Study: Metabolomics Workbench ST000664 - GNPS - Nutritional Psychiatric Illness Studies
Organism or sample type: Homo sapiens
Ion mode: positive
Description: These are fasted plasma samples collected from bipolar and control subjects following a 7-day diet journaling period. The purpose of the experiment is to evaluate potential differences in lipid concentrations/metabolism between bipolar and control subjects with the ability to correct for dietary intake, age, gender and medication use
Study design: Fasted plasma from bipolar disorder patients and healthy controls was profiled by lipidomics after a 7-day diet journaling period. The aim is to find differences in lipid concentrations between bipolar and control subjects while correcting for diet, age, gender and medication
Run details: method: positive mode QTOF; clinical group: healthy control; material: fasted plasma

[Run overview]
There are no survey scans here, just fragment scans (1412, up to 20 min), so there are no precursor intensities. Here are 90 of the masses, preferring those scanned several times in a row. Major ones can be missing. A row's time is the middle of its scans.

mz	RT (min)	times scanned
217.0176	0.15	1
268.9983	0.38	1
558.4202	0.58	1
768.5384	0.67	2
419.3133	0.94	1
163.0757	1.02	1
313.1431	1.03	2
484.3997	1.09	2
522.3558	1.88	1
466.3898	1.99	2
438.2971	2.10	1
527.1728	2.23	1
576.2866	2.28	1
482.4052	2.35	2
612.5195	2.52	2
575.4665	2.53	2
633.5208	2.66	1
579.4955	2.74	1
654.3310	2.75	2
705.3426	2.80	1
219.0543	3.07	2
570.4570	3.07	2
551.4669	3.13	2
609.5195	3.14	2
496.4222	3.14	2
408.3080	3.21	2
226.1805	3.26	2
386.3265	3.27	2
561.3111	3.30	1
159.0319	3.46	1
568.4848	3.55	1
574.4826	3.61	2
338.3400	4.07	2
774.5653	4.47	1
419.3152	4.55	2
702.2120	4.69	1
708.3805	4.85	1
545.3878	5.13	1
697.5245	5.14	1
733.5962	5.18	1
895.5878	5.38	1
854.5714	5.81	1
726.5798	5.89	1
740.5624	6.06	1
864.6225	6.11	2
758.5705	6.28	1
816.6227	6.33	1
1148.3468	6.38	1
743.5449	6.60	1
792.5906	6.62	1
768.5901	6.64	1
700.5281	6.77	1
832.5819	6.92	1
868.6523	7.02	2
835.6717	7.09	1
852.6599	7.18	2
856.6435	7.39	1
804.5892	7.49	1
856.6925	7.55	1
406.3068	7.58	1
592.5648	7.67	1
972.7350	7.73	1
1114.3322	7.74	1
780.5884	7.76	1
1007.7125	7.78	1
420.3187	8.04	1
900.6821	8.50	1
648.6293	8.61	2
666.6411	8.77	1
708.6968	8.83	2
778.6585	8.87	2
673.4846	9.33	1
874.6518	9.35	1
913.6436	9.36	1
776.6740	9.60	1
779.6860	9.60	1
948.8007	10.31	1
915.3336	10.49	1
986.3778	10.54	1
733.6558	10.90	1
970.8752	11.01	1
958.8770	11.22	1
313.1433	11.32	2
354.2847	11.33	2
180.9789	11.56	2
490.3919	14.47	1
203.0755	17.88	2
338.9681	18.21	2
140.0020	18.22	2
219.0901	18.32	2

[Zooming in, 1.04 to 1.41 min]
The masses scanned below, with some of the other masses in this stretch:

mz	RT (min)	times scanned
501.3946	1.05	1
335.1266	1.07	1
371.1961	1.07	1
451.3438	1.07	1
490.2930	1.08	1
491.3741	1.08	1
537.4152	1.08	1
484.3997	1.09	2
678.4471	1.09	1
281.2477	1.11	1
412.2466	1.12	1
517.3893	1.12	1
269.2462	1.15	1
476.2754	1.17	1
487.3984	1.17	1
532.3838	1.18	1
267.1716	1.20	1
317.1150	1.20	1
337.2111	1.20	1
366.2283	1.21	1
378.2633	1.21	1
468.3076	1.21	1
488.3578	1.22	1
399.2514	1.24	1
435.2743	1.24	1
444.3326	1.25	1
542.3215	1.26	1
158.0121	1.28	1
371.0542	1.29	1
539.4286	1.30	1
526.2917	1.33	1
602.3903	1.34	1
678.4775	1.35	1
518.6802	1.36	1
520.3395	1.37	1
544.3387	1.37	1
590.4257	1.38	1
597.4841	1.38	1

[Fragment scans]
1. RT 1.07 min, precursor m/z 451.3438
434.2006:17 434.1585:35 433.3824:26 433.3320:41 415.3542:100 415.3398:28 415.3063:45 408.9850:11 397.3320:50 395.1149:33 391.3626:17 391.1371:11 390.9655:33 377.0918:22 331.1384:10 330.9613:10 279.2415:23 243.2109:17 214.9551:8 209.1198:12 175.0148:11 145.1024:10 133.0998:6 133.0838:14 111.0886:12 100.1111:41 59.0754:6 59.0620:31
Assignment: Mass differences fit H2O to 433.3320. By mass alone: 145.1024 C11H13+, 100.1111 C6H14N+. No formula scored well. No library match.

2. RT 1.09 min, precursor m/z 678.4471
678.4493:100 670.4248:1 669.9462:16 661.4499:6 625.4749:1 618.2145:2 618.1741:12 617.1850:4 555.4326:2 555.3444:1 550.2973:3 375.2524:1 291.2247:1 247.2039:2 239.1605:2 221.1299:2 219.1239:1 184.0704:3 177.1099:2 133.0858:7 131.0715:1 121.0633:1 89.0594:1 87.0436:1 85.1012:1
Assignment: By mass alone: 89.0594 C4H9O2+, 85.1012 C6H13+. No formula scored well. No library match.

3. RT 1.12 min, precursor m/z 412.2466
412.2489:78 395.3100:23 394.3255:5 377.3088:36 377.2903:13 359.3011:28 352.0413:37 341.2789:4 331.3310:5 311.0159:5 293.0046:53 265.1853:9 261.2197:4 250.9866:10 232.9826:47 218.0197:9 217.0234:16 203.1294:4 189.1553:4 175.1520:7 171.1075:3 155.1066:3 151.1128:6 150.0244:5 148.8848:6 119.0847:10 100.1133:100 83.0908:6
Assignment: By mass alone: 151.1128 C10H15O+, 100.1133 C6H14N+. No formula scored well. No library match.

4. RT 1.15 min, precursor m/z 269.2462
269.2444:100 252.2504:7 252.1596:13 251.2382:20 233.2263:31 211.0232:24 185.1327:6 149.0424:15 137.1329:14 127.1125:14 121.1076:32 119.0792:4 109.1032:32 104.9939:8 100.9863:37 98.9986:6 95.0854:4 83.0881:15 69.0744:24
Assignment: Best ion formula, uncertain: C17H33O2+. This scan alone may not settle the call.

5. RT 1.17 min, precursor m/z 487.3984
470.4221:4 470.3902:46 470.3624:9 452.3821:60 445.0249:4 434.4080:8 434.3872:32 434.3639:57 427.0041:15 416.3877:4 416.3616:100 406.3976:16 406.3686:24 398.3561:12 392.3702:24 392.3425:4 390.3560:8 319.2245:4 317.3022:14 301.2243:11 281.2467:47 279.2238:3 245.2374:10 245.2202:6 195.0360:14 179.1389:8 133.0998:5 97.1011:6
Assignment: Best ion formula, uncertain: C28H55O6+. This scan alone may not settle the call.

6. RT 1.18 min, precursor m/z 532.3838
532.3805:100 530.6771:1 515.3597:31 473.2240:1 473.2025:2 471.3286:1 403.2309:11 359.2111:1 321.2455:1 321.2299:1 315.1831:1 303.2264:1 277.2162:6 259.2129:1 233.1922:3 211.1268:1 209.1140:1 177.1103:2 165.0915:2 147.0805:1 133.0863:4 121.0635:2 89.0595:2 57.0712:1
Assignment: [M+NH4]+ of C28H50O8, probably CC(C)(C)CC(C)(C)c1ccc(OCCOCCOCCOCCOCCOCCOCCO)cc1. (p = 0.73). Class: Benzene and substituted derivatives.
Chance of each structure for C28H50O8 [M+NH4]+: 0.73 CC(C)(C)CC(C)(C)c1ccc(OCCOCCOCCOCCOCCOCCOCCO)cc1 | 0.03 CCCCCC(C)(C)c1ccc(OCCOCCOCCOCCOCCOCCOCCO)cc1 | 0.24 other
Peak assignments: 57.0712: C4H9+ (piece *C(C)(C)C) | 147.0805: C10H11O+ | 165.0915: C10H13O2+ | 233.1922: C16H25O+ (piece *CCOc1ccc(C(C)(C)CC(C)(C)C)cc1) | 277.2162: C18H29O2+ (piece *CCOCCOc1ccc(C(C)(C)CC(C)(C)C)cc1) | 315.1831: C16H27O6+ | 321.2299: C16H33O6+ | 403.2309: C20H35O8+ (piece *c1ccc(OCCOCCOCCOCCOCCOCCOCCO)cc1) | 471.3286: C26H47O7+ (piece *OCCOCCOCCOCCOCCOCCOc1ccc(C(C)(C)CC(C)(C)C)cc1) | 515.3597: C28H51O8+ | 532.3805: C28H54NO8+ (precursor)

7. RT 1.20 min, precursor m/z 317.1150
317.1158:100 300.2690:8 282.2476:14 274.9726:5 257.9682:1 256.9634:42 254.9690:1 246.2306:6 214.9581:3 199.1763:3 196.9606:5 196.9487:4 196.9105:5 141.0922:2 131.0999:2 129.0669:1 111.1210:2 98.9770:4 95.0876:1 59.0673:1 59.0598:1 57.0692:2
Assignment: By mass alone: 141.0922 C8H13O2+, 57.0692 C4H9+. No formula scored well. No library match.

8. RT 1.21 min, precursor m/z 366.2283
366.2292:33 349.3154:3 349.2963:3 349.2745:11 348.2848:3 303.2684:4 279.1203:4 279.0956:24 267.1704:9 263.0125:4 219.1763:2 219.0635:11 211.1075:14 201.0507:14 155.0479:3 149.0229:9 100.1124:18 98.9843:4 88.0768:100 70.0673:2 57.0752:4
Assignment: Best ion formula, uncertain: C20H32NO5+. (p = 0.53).
Peak assignments: 88.0768: C4H10NO+ | 100.1124: C6H14N+ | 149.0229: C8H5O3+ | 366.2292: C20H32NO5+ (precursor)

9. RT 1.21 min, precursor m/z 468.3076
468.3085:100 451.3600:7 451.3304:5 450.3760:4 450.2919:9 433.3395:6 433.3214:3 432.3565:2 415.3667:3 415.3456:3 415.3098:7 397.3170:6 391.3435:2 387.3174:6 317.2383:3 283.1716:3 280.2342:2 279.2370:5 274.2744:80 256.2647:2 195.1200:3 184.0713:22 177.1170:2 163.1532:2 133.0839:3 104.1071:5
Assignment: The ion is C22H47NO7P+. (p = 0.94). Class: Glycerophospholipids. This scan alone may not settle the call.
Peak assignments: 104.1071: C5H14NO+ | 274.2744: C16H36NO2+ | 468.3085: C22H47NO7P+ (precursor)

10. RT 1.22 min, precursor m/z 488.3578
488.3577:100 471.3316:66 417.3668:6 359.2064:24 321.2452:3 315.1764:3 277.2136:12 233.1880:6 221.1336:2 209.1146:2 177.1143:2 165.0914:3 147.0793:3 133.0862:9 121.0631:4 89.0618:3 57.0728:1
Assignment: [M+NH4]+ of C26H46O7, probably CC(C)(C)CC(C)(C)c1ccc(OCCOCCOCCOCCOCCOCCO)cc1. (p = 0.78). Class: Benzene and substituted derivatives.
Chance of each structure for C26H46O7 [M+NH4]+: 0.78 CC(C)(C)CC(C)(C)c1ccc(OCCOCCOCCOCCOCCOCCO)cc1 | 0.22 other
Peak assignments: 165.0914: C10H13O2+ | 359.2064: C18H31O7+ (piece *c1ccc(OCCOCCOCCOCCOCCOCCO)cc1) | 471.3316: C26H47O7+ | 488.3577: C26H50NO7+ (precursor)

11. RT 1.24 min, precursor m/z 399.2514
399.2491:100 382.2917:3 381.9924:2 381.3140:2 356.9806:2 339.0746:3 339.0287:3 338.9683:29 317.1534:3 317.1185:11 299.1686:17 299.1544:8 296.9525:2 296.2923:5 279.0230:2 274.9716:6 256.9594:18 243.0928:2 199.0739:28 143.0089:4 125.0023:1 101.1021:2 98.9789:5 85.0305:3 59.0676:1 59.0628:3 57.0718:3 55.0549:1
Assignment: Best ion formula, uncertain: C18H40O7P+. This scan alone may not settle the call.

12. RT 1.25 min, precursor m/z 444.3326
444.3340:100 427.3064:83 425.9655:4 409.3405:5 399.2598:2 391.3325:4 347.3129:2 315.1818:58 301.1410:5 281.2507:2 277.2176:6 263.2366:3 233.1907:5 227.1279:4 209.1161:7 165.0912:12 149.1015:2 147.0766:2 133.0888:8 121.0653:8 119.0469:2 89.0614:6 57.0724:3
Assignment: [M+NH4]+ of C24H42O6, probably CC(C)(C)CC(C)(C)c1ccc(OCCOCCOCCOCCOCCO)cc1. (p = 0.72).
Chance of each structure for C24H42O6 [M+NH4]+: 0.72 CC(C)(C)CC(C)(C)c1ccc(OCCOCCOCCOCCOCCO)cc1 | 0.05 CCCCCC(C)(C)c1ccc(OCCOCCOCCOCCOCCO)cc1 | 0.23 other
Peak assignments: 121.0653: C8H9O+ | 165.0912: C10H13O2+ | 209.1161: C12H17O3+ | 227.1279: C12H19O4+ | 233.1907: C16H25O+ (piece *CCOc1ccc(C(C)(C)CC(C)(C)C)cc1) | 315.1818: C16H27O6+ (piece *c1ccc(OCCOCCOCCOCCOCCO)cc1) | 427.3064: C24H43O6+ | 444.3340: C24H46NO6+ (precursor)

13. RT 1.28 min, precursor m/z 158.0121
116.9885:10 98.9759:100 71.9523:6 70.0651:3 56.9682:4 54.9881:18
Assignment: Likely inorganic or metal-containing ion. (p = 0.80)

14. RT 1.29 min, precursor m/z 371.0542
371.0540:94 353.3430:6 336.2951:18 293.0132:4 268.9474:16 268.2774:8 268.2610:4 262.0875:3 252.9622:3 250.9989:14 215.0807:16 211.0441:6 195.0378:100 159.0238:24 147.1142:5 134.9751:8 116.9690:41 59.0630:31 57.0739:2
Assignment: Likely metal adduct ion. This scan alone may not settle the call. (p = 0.72)

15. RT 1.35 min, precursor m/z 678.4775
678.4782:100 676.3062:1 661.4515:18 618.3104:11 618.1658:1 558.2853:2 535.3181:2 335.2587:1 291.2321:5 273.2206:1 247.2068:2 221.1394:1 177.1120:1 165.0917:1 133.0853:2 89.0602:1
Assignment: [M+NH4]+ of C35H64O11; a weak lead is CCCCCCCCCc1ccc(OCCOCCOCCOCCOCCOCCOCCOCCOCCOCCO)cc1 or something close to it. (p = 0.52).
Chance of each structure for C35H64O11 [M+NH4]+: 0.39 CCCCCCCCCc1ccc(OCCOCCOCCOCCOCCOCCOCCOCCOCCOCCO)cc1 | 0.07 CCCCCCC(C)(C)c1ccc(OCCOCCOCCOCCOCCOCCOCCOCCOCCOCCO)cc1 | 0.06 CC(C)CCCCCCc1ccc(OCCOCCOCCOCCOCCOCCOCCOCCOCCOCCO)cc1 | 0.05 CC(C)C(C)CC(C)(C)c1ccc(OCCOCCOCCOCCOCCOCCOCCOCCOCCOCCO)cc1 | 0.05 CCC(C)CCC(CC)c1ccc(OCCOCCOCCOCCOCCOCCOCCOCCOCCOCCO)cc1 | 0.38 other
Peak assignments: 89.0602: C4H9O2+ | 133.0853: C6H13O3+ | 177.1120: C8H17O4+ | 247.2068: C17H27O+ | 291.2321: C19H31O2+ | 335.2587: C21H35O3+ | 661.4515: C35H65O11+ | 678.4782: C35H68NO11+ (precursor)

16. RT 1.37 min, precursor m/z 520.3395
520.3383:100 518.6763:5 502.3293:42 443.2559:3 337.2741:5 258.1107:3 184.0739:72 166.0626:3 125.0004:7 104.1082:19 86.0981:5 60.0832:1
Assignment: LPC 18:2, C26H50NO7P, [M+H]+; lysophosphatidylcholine by its class-specific fragments. The chain is known only by its carbons and double bonds.
Peak assignments: 104.1082: C5H14NO+ | 125.0004: C2H6O4P+ | 166.0626: C5H13NO3P+ | 184.0739: C5H15NO4P+ | 258.1107: C8H21NO6P+ | 337.2741: C21H37O3+ | 443.2559: C23H40O6P+ | 502.3293: C26H49NO6P+ | 520.3383: C26H51NO7P+ (precursor)

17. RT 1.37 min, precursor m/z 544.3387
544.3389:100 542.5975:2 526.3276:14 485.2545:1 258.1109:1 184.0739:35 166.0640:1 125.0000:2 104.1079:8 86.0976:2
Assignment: Level 3: LPC 20:4 | C28H50NO7P | [M+H]+.
Peak assignments: 86.0976: C5H12N+ | 104.1079: C5H14NO+ | 125.0000: C2H6O4P+ | 184.0739: C5H15NO4P+ | 526.3276: C28H49NO6P+ | 544.3389: C28H51NO7P+ (precursor)

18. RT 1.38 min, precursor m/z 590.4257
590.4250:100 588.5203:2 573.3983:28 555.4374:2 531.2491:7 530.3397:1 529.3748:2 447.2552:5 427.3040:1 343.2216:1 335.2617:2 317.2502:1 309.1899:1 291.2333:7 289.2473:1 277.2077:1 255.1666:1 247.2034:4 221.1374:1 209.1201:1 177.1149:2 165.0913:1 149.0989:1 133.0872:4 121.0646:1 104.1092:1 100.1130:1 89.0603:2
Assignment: [M+NH4]+ of C31H56O9; a weak lead is CCCCCCCCCc1ccc(OCCOCCOCCOCCOCCOCCOCCOCCO)cc1 or something close to it. (p = 0.52). Class: Phenol ethers.
Chance of each structure for C31H56O9 [M+NH4]+: 0.43 CCCCCCCCCc1ccc(OCCOCCOCCOCCOCCOCCOCCOCCO)cc1 | 0.11 CCCCCCC(C)(C)c1ccc(OCCOCCOCCOCCOCCOCCOCCOCCO)cc1 | 0.04 CCCCC(CCCC)c1ccc(OCCOCCOCCOCCOCCOCCOCCOCCO)cc1 | 0.04 CCC(C)CCC(CC)c1ccc(OCCOCCOCCOCCOCCOCCOCCOCCO)cc1 | 0.38 other
Peak assignments: 291.2333: C19H31O2+ | 317.2502: C21H33O2+ | 529.3748: C29H53O8+ | 573.3983: C31H57O9+ | 590.4250: C31H60NO9+ (precursor)

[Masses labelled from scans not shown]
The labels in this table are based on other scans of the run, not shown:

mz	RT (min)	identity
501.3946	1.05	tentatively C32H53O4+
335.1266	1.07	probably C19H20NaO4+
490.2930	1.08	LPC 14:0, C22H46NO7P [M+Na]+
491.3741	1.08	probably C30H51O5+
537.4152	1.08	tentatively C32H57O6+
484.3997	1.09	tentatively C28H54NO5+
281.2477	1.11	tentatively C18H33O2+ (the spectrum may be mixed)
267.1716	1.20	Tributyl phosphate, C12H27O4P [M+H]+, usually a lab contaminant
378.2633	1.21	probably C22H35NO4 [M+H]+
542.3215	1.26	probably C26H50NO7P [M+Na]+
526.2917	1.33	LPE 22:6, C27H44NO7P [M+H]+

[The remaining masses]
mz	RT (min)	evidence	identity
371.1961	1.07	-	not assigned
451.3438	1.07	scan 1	not assigned
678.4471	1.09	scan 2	not assigned
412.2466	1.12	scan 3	not assigned
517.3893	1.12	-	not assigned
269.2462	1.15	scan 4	tentatively C17H33O2+
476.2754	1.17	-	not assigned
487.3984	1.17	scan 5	tentatively C28H55O6+
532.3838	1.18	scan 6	likely CC(C)(C)CC(C)(C)c1ccc(OCCOCCOCCOCCOCCOCCOCCO)cc1, C28H50O8 [M+NH4]+, usually a lab contaminant
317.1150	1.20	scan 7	not assigned
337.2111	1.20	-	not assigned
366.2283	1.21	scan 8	tentatively C20H32NO5+
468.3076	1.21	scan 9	probably C22H47NO7P+
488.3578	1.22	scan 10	likely CC(C)(C)CC(C)(C)c1ccc(OCCOCCOCCOCCOCCOCCO)cc1, C26H46O7 [M+NH4]+, usually a lab contaminant
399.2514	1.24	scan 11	tentatively C18H40O7P+
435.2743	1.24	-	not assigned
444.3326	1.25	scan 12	likely CC(C)(C)CC(C)(C)c1ccc(OCCOCCOCCOCCOCCO)cc1, C24H42O6 [M+NH4]+, usually a lab contaminant
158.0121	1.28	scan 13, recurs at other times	probably an inorganic or metal-containing ion (perhaps background, or a peak's tail)
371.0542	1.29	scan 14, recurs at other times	probably a metal adduct ion (perhaps background, or a peak's tail)
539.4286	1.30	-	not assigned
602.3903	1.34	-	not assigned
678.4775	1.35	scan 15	tentatively CCCCCCCCCc1ccc(OCCOCCOCCOCCOCCOCCOCCOCCOCCOCCO)cc1 or an isomer, C35H64O11 [M+NH4]+, usually a lab contaminant
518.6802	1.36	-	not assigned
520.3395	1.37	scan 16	LPC 18:2, C26H50NO7P [M+H]+
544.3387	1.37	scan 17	LPC 20:4, C28H50NO7P [M+H]+
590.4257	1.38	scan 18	tentatively CCCCCCCCCc1ccc(OCCOCCOCCOCCOCCOCCOCCOCCO)cc1 or an isomer, C31H56O9 [M+NH4]+, usually a lab contaminant
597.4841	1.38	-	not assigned